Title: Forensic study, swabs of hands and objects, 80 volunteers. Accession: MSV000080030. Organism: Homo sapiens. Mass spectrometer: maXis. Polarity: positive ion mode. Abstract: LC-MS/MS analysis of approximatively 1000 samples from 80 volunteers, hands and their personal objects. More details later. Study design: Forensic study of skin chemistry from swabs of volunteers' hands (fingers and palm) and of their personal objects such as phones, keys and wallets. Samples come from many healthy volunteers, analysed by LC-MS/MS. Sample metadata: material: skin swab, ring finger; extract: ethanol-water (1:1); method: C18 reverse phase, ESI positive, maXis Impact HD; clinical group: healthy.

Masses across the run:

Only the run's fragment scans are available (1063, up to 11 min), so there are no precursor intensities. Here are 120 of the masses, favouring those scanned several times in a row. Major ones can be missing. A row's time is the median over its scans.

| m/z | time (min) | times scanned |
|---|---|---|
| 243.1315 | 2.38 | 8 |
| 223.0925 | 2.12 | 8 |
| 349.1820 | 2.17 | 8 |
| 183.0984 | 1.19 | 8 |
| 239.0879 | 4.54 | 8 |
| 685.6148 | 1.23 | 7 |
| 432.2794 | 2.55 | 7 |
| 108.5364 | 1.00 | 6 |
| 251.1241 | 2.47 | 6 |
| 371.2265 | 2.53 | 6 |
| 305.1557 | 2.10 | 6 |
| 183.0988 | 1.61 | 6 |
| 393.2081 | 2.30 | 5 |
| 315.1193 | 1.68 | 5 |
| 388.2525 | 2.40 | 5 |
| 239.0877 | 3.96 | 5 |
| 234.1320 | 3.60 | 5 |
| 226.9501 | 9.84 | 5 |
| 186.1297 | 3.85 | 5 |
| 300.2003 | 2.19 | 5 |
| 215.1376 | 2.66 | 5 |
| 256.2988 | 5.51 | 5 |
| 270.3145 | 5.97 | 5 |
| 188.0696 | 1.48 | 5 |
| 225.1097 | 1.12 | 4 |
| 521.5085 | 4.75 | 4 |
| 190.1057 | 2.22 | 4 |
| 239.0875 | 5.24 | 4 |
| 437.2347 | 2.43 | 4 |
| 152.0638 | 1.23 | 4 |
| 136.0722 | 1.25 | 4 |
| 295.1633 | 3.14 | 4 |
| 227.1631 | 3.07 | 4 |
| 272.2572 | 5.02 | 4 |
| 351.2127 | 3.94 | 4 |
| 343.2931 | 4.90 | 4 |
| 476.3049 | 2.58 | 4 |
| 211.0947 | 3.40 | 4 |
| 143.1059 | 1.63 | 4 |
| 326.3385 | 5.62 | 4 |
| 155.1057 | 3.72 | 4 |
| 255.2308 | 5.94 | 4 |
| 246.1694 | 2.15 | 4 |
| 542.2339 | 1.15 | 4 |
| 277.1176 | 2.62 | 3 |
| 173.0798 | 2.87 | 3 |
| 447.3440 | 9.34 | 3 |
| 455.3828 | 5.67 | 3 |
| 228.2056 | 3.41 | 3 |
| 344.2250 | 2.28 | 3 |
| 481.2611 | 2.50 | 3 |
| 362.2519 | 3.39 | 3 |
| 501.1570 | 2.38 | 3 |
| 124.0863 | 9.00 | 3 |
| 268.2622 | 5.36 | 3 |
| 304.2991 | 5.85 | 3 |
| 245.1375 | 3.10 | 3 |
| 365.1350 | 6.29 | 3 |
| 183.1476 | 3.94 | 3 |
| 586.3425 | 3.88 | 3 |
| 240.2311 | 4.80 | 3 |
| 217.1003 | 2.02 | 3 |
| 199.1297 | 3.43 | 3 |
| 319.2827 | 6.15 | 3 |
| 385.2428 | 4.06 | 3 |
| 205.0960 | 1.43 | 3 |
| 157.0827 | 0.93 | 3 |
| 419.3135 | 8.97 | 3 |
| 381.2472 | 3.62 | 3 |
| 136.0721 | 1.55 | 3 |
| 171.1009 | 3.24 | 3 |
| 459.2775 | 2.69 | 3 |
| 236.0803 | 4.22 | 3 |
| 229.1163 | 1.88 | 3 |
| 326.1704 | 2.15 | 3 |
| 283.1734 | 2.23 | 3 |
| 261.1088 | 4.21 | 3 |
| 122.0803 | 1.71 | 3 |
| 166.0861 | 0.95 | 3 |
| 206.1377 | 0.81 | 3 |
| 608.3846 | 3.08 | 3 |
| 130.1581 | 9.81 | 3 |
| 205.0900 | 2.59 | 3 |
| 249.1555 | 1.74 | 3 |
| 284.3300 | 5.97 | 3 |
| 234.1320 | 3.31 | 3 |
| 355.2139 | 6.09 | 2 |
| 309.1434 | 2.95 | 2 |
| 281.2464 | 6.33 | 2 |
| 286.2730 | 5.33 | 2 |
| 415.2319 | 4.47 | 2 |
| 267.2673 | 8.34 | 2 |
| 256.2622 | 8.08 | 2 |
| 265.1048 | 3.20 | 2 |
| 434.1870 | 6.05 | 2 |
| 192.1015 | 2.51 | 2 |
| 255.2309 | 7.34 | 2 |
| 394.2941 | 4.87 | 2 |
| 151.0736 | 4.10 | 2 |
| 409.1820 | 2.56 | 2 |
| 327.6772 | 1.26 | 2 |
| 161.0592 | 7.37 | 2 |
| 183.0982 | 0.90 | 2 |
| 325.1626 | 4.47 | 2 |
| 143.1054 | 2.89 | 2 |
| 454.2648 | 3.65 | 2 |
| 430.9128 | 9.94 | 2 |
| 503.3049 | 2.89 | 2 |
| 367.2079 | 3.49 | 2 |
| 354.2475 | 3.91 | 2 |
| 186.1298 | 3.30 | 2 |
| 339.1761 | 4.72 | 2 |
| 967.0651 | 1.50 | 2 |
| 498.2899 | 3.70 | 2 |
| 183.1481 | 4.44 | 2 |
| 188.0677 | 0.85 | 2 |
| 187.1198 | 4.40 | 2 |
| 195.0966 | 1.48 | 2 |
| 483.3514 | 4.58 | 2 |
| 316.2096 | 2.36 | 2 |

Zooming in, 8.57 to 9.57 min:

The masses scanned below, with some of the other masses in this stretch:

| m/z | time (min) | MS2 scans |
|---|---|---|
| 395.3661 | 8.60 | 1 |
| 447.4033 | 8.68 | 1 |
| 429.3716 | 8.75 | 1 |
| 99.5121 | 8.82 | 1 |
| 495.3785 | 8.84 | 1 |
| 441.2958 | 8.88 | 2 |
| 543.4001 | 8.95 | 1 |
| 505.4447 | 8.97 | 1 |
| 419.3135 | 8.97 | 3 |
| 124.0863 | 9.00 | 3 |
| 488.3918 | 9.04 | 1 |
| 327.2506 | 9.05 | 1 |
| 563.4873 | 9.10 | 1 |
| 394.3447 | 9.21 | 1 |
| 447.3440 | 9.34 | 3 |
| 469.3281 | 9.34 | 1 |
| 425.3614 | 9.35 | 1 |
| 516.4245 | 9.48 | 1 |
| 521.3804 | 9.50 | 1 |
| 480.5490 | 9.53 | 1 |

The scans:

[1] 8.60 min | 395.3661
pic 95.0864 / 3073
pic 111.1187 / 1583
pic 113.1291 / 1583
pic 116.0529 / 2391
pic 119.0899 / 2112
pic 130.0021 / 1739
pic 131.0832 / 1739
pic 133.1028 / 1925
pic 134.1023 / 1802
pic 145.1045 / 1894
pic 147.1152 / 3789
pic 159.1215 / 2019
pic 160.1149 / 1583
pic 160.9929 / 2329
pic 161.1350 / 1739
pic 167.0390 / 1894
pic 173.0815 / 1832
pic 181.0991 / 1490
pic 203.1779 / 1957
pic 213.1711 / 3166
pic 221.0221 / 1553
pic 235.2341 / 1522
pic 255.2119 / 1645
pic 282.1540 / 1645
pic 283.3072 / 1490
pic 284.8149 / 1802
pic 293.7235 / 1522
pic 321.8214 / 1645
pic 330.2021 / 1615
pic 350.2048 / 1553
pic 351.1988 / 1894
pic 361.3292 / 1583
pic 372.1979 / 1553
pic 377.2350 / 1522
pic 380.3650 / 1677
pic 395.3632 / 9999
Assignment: Ion formula probably C29H47+. This scan alone may not settle the call. Some main peaks are unassigned, so the spectrum may be mixed.

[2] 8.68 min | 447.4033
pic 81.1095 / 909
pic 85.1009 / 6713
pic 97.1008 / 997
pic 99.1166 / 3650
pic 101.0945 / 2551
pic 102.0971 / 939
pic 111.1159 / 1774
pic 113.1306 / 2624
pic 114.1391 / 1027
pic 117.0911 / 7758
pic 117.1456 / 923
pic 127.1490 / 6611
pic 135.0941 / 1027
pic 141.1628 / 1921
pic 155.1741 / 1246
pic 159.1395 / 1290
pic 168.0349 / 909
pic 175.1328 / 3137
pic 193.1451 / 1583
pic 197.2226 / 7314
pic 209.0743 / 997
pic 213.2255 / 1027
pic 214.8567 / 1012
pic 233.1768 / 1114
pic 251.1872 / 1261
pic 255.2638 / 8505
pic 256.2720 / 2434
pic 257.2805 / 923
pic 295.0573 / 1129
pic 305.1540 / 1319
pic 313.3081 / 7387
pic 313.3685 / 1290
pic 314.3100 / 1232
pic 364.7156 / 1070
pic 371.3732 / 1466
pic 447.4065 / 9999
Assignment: C26H55O5+; most likely C26H54O5 as [M+H]+. No structure assigned.

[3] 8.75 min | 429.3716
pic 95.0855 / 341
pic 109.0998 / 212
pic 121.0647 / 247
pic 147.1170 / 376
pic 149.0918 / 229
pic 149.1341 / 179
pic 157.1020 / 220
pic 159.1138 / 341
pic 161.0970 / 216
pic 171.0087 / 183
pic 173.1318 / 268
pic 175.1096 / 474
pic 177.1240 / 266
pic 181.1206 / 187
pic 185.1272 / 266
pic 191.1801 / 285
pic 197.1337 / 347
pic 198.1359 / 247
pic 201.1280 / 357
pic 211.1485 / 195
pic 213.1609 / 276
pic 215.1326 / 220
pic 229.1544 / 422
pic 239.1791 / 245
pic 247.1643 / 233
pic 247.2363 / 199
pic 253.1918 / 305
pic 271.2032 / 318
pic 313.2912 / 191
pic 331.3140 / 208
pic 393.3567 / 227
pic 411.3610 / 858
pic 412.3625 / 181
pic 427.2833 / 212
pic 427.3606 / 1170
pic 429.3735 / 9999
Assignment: Ion formula C29H49O2+; adduct and structure open.

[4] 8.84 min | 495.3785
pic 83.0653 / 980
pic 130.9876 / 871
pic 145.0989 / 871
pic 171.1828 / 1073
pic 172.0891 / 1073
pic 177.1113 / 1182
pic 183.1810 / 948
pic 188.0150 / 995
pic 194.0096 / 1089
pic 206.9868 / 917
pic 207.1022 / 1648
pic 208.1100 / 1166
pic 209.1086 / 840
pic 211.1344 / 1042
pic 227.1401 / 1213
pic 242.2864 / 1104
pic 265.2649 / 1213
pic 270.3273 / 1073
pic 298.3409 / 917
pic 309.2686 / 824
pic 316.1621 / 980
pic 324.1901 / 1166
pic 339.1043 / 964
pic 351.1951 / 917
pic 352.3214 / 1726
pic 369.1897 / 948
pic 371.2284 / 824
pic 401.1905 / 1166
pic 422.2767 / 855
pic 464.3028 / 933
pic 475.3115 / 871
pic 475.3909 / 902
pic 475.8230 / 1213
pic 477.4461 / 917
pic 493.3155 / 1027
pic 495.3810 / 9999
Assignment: Ion formula probably C31H52NaO3+. This ion alone may not settle the call.

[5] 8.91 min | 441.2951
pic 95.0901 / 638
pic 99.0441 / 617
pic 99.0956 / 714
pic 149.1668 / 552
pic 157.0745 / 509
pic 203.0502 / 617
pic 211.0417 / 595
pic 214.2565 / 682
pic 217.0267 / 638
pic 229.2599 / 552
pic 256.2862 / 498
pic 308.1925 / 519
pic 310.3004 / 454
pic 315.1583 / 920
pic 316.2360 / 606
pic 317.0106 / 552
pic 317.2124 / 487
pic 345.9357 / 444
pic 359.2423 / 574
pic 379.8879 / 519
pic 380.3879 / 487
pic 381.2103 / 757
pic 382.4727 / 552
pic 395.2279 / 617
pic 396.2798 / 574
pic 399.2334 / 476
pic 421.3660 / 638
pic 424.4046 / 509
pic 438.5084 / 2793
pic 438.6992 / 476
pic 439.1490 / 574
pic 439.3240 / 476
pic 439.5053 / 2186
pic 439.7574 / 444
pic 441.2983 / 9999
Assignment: Ion formula probably C26H42NaO4+. This ion alone may not settle the call.

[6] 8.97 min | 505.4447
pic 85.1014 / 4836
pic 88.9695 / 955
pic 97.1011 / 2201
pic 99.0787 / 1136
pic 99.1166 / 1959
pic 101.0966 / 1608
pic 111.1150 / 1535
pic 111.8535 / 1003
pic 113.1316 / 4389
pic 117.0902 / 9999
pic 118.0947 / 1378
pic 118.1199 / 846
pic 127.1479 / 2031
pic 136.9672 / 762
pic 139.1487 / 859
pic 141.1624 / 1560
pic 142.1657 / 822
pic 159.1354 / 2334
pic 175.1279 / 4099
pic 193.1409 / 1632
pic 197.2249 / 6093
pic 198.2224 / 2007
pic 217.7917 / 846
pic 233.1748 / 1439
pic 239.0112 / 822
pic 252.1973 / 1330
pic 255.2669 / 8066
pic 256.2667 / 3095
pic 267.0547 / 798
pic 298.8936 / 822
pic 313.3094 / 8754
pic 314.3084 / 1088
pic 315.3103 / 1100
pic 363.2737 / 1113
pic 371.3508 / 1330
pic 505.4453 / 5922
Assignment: Ion formula probably C29H61O6+. Confidence 0.55.
Ranked candidates for C29H60O6 [M+H]+: CCCCCCCCCCCCCCOCC(C)OCC(C)OCC(C)OCC(C)OCC(C)O (in silico): 0.14 | not listed: 0.86
Fragment ions: 85.1014 C6H13+ | 97.1011 C7H13+ | 99.1166 C7H15+ | 101.0966 C6H13O+ | 113.1316 C8H17+ | 117.0902 C6H13O2+ | 127.1479 C9H19+ | 139.1487 C10H19+ | 141.1624 C10H21+ | 197.2249 C14H29+ | 233.1748 C12H25O4+ | 255.2669 C17H35O+ | 313.3094 C20H41O2+ | 363.2737 C19H39O6+ | 371.3508 C23H47O3+ | 505.4453 C29H61O6+ (precursor)

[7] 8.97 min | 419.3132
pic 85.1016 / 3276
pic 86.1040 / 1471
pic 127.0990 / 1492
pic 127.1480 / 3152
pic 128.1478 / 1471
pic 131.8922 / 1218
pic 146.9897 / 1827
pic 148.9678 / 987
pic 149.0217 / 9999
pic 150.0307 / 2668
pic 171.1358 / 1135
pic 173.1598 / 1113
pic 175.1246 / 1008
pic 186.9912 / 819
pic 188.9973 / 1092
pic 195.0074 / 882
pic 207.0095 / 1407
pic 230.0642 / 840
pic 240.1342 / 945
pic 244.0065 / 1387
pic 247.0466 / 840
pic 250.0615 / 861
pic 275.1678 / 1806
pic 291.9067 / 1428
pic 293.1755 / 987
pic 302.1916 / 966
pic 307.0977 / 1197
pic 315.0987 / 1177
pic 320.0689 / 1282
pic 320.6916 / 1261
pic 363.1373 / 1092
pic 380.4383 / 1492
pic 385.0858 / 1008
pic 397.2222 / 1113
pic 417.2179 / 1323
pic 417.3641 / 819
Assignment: Ion formula probably C26H43O4+. Some main peaks are unassigned, so the spectrum may be mixed.

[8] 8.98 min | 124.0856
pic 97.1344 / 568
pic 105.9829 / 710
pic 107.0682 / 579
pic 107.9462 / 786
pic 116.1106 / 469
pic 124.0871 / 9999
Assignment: Ion formula probably C6H10N3+. This scan alone may not settle the call.

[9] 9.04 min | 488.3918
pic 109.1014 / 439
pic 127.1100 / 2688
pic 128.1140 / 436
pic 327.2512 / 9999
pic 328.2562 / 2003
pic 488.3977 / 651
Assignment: Ion formula probably C27H54NO6+.
Fragment ions: 109.1014 C8H13+ | 327.2512 C19H35O4+ | 488.3977 C27H54NO6+ (precursor)

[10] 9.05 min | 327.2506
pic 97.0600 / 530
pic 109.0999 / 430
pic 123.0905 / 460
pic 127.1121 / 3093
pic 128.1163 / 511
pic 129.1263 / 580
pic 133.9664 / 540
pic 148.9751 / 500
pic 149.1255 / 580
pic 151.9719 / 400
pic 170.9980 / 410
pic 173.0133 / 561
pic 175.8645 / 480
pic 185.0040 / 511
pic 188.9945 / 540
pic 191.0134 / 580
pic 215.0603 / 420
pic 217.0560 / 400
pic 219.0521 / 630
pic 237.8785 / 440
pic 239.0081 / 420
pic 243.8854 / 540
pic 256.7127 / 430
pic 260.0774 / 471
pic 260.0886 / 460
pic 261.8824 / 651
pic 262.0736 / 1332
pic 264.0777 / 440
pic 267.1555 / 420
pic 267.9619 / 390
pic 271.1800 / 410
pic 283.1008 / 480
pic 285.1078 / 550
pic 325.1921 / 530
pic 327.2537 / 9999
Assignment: Ion formula probably C19H35O4+. This scan alone may not settle the call.

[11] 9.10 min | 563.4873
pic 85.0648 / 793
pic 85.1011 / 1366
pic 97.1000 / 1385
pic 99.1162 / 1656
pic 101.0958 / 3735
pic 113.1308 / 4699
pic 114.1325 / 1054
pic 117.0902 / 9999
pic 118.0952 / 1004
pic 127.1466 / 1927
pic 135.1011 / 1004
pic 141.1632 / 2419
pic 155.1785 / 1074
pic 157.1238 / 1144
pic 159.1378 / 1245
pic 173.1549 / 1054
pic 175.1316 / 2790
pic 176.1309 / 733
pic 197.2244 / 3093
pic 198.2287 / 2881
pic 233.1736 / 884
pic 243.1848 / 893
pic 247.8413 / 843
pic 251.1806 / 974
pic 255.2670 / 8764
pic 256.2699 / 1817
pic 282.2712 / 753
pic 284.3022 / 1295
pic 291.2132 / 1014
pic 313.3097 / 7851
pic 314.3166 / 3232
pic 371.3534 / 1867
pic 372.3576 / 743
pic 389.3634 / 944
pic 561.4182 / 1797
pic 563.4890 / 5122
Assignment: C32H67O7+; most likely C32H66O7 as [M+H]+. No structure assigned. Confidence 0.90.
Ranked candidates for C32H66O7 [M+H]+: CCCCCCCCCCCCCCOCC(C)OCC(C)OCC(C)OCC(C)OCC(C)OCC(C)O (in silico): 0.19 | not listed: 0.81
Fragment ions: 85.0648 C5H9O+ | 85.1011 C6H13+ | 97.1000 C7H13+ | 99.1162 C7H15+ | 101.0958 C6H13O+ | 117.0902 C6H13O2+ | 127.1466 C9H19+ | 135.1011 C6H15O3+ | 141.1632 C10H21+ | 155.1785 C11H23+ | 159.1378 C9H19O2+ | 175.1316 C9H19O3+ | 197.2244 C14H29+ | 233.1736 C12H25O4+ | 255.2670 C17H35O+ | 313.3097 C20H41O2+ | 371.3534 C23H47O3+ | 389.3634 C23H49O4+ | 563.4890 C32H67O7+ (precursor)

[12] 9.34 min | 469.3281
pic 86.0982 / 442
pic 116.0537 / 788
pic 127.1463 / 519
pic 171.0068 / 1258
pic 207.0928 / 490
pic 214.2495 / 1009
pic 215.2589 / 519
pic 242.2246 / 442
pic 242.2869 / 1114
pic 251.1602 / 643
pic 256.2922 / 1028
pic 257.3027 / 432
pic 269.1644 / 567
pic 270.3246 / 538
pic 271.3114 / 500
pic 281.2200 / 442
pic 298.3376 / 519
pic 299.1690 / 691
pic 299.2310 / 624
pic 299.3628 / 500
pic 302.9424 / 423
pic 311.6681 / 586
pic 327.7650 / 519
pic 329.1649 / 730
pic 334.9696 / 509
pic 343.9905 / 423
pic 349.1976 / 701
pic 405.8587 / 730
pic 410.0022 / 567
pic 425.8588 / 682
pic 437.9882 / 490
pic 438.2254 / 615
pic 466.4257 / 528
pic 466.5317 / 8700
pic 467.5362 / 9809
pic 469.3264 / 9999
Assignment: Ion formula C28H46NaO4+; adduct and structure open. This ion alone may not settle the call. Some main peaks are unassigned, so the spectrum may be mixed.

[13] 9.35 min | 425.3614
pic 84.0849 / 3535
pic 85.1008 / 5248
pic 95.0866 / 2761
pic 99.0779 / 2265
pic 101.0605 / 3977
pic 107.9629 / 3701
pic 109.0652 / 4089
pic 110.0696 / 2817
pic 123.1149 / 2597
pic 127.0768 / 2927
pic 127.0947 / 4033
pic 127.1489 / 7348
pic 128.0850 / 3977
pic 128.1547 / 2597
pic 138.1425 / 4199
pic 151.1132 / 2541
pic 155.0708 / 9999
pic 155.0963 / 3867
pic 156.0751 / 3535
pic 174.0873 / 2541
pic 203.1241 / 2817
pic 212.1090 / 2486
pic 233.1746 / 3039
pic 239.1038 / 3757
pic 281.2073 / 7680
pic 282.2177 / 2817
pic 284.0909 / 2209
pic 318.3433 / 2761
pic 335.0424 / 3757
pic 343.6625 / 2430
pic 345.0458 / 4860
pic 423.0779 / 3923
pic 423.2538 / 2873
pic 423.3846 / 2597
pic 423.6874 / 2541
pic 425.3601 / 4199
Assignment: [M+H]+ of C26H48O4; best candidate, uncertain: DINCH, CC(C)CCCCCCOC(=O)C1CCCCC1C(=O)OCCCCCCC(C)C. Some main peaks are unassigned, so the spectrum may be mixed.

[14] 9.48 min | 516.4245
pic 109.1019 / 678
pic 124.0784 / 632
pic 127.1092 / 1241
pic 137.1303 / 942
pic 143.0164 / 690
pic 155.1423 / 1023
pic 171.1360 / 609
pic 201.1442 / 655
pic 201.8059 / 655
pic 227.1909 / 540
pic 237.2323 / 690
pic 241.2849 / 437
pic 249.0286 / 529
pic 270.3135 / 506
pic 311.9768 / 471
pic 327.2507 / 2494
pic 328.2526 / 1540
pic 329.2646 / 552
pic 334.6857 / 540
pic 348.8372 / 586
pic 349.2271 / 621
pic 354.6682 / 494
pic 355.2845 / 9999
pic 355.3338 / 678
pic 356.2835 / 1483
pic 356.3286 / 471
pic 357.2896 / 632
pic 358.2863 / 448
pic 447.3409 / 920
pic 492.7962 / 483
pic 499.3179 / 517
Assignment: Small ions: 109.1019 C8H13+. Formula: undetermined. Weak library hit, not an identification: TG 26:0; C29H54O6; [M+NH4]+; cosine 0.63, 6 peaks.

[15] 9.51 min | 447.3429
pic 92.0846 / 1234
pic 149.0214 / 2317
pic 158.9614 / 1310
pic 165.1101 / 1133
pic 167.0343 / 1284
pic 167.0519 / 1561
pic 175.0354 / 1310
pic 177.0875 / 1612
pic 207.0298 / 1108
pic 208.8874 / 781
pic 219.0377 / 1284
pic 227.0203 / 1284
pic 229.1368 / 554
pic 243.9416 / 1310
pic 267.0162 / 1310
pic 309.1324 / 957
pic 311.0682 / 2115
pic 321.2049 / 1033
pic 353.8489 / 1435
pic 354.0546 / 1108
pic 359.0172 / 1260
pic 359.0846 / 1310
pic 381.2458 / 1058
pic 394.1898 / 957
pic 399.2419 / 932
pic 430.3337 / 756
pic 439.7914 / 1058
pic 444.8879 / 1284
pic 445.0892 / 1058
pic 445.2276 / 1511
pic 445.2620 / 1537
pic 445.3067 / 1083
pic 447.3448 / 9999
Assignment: Appears at about the same time as scan 13, and the two masses fit one molecule, C26H48O4, as [M+H]+ there and [M+Na]+ here. From this scan alone: Ion formula probably C28H47O4+. This scan alone may not settle the call. Some main peaks are unassigned, so the spectrum may be mixed.

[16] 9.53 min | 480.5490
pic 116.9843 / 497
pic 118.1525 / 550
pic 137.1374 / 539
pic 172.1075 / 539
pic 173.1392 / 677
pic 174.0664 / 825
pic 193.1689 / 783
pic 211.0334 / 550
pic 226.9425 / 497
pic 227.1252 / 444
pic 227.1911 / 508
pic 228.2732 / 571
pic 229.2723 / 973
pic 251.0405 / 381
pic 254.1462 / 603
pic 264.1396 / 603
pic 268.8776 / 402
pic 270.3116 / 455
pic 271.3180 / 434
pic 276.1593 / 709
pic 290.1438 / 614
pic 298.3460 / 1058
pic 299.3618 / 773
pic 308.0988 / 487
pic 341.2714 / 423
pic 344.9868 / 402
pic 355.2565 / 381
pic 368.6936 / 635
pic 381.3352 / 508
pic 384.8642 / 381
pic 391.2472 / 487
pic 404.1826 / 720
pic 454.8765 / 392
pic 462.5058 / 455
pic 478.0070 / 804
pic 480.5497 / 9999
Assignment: Ion formula probably C33H70N+.

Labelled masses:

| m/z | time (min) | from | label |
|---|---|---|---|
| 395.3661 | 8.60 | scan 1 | tentatively C29H47+ (the spectrum may be mixed) |
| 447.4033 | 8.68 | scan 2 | probably C26H54O5 [M+H]+ |
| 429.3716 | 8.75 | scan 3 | probably C29H49O2+ |
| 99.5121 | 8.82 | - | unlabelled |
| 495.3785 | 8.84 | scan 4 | tentatively C31H52NaO3+ |
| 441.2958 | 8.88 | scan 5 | tentatively C26H42NaO4+ |
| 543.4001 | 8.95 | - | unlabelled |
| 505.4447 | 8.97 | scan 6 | tentatively C29H61O6+ |
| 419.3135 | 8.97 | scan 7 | tentatively C26H43O4+ (the spectrum may be mixed) |
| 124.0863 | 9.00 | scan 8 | tentatively C6H10N3+ |
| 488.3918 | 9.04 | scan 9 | tentatively C27H54NO6+ |
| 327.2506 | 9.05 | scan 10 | tentatively C19H35O4+ |
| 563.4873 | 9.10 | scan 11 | probably C32H66O7 [M+H]+ |
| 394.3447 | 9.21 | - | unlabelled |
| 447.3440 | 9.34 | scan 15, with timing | tentatively C28H47O4+ (the spectrum may be mixed), though it may just be [M+Na]+ of the molecule that gives 425.3614 (tentatively DINCH), usually a lab contaminant |
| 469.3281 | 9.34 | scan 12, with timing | probably C28H46NaO4+ (the spectrum may be mixed), though it may just be [M+2Na-H]+ of the molecule that gives 425.3614 (tentatively DINCH), usually a lab contaminant |
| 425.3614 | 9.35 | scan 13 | tentatively DINCH, C26H48O4 [M+H]+ (the spectrum may be mixed), usually a lab contaminant |
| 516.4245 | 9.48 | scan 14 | unlabelled |
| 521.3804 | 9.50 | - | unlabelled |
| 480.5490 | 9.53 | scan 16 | tentatively C33H70N+ |